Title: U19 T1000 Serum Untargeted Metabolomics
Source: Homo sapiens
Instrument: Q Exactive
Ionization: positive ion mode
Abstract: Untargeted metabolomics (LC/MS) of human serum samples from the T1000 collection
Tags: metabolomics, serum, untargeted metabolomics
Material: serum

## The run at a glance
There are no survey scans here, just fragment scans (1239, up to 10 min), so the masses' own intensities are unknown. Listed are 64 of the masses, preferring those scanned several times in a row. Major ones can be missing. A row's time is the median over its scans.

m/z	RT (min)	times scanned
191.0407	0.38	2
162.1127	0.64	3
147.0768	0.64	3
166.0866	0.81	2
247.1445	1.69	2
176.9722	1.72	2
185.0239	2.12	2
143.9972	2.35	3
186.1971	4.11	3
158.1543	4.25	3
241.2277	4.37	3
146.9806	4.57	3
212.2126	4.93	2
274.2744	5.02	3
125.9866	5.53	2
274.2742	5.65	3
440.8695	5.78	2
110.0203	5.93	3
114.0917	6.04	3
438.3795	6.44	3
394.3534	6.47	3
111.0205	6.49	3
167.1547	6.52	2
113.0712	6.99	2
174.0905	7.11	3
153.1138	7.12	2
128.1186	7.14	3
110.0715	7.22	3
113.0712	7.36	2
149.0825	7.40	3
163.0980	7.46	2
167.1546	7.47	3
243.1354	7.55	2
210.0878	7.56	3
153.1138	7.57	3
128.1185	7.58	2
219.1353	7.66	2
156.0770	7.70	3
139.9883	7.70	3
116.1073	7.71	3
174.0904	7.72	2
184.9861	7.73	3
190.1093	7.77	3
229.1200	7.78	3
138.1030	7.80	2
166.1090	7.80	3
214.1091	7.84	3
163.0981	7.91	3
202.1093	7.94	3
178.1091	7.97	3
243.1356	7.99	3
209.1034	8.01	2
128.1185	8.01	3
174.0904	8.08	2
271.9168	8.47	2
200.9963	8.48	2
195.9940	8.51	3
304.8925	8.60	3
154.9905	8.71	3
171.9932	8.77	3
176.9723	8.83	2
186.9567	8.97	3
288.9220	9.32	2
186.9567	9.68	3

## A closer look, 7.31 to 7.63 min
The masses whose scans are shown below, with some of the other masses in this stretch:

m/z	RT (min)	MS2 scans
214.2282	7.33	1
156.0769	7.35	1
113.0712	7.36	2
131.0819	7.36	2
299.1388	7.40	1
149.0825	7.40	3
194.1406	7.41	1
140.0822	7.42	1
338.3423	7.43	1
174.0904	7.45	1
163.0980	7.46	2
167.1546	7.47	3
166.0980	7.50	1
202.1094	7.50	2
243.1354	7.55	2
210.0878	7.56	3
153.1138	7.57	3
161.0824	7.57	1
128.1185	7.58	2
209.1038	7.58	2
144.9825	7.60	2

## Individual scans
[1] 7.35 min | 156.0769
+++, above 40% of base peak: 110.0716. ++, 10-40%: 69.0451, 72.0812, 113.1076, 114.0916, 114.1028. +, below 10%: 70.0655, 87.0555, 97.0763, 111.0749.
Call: Tentatively histidine, NC(Cc1c[nH]cn1)C(=O)O (C6H9N3O2, [M+H]+). Confidence 0.63.
Peaks:
  110.0716 C5H8N3+ (CH2O2 lost)
  97.0763 C5H9N2+ (CHNO2 lost)
  87.0555 C3H7N2O+ (C3H3NO lost)
  72.0812 C4H10N+ (C2N2O2 lost)
  70.0655 C4H8N+ (C2H2N2O2 lost)
  69.0451 C3H5N2+ (C3H5NO2 lost)
Chance of each structure for C6H9N3O2 [M+H]+:
  histidine, NC(Cc1c[nH]cn1)C(=O)O (63%)
  none of these (37%)

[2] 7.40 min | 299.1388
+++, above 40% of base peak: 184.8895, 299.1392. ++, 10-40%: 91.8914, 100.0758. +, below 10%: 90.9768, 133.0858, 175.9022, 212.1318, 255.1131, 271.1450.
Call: Best ion formula, uncertain: C17H19N2O3+. This scan alone may not settle the call.

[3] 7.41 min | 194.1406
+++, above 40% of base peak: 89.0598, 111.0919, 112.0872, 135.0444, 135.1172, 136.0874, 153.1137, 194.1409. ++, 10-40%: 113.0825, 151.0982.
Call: The ion is C9H16N5+. Another ion of the same compound would help confirm this. Confidence 0.92.
Peaks:
  194.1409 precursor
  153.1137 C7H13N4+ (C2H3N lost)
  151.0982 C7H11N4+ (C2H5N lost)
  136.0874 C7H10N3+ (C2H6N2 lost)
  113.0825 C4H9N4+ (C5H7N lost)
  112.0872 C5H10N3+ (C4H6N2 lost)
  111.0919 C6H11N2+ (C3H5N3 lost)

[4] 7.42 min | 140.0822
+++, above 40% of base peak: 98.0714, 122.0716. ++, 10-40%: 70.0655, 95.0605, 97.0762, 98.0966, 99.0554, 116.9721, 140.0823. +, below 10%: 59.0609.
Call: Ion C6H10N3O+, likely [M+H]+ of C6H9N3O; structure open. Confidence 0.85.
Peaks:
  140.0823 precursor
  122.0716 C6H8N3+ (H2O lost)
  99.0554 C4H7N2O+ (C2H3N lost)
  98.0714 C4H8N3+ (C2H2O lost)
  97.0762 C5H9N2+ (HNCO lost)
  95.0605 C5H7N2+ (CH3NO lost)
  70.0655 C4H8N+ (C2H2N2O lost)
  59.0609 C2H7N2+ (C4H3NO lost)

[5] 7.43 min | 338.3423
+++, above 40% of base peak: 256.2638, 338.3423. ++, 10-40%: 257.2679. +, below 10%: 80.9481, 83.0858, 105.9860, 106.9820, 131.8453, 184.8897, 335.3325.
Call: Best ion formula, uncertain: C22H44NO+. Confidence 0.79.
Peaks:
  338.3423 precursor
  256.2638 C16H34NO+ (C6H10 lost)
  83.0858 C6H11+
Chance of each structure for C22H43NO [M+H]+:
  N-cyclohexylhexadecanamide, CCCCCCCCCCCCCCCC(=O)NC1CCCCC1 (13%)
  none of these (87%)

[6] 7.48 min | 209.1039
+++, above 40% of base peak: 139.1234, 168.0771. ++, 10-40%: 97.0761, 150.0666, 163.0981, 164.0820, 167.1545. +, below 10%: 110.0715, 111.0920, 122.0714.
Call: Best ion formula, uncertain: C9H13N4O2+. Confidence 0.88.
Peaks:
  168.0771 C7H10N3O2+ (C2H3N lost)
  164.0820 C8H10N3O+ (CH3NO lost)
  163.0981 C8H11N4+ (CH2O2 lost)
  150.0666 C7H8N3O+ (C2H5NO lost)
  122.0714 C6H8N3+ (C3H5NO2 lost)
  111.0920 C6H11N2+ (C3H2N2O2 lost)
  110.0715 C5H8N3+ (C4H5NO2 lost)
  97.0761 C5H9N2+

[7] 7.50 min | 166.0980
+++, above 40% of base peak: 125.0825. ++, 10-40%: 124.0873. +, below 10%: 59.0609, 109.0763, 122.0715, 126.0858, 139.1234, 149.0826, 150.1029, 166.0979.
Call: Best ion formula, uncertain: C8H12N3O+. This scan alone may not settle the call.

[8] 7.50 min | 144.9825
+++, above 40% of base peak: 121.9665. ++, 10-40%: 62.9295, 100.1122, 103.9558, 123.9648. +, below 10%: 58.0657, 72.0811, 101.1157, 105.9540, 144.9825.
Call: Likely inorganic or metal-containing ion. Confidence 0.80.

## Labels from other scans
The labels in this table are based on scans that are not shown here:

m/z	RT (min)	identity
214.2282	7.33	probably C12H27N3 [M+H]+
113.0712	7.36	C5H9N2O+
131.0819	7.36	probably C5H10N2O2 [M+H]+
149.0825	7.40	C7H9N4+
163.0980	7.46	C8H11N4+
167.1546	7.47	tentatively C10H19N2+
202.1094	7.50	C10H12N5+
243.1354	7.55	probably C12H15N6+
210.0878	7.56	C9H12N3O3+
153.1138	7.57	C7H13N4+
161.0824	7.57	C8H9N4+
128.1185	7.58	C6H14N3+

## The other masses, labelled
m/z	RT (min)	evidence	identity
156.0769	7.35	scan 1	tentatively histidine, C6H9N3O2 [M+H]+
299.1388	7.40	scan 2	tentatively C17H19N2O3+
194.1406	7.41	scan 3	probably C9H16N5+
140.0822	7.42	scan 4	probably C6H9N3O [M+H]+
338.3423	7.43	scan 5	tentatively C22H44NO+
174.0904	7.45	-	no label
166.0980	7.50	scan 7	tentatively C8H12N3O+
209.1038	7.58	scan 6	tentatively C9H13N4O2+
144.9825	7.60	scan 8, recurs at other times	probably an inorganic or metal-containing ion (perhaps background, or a peak's tail)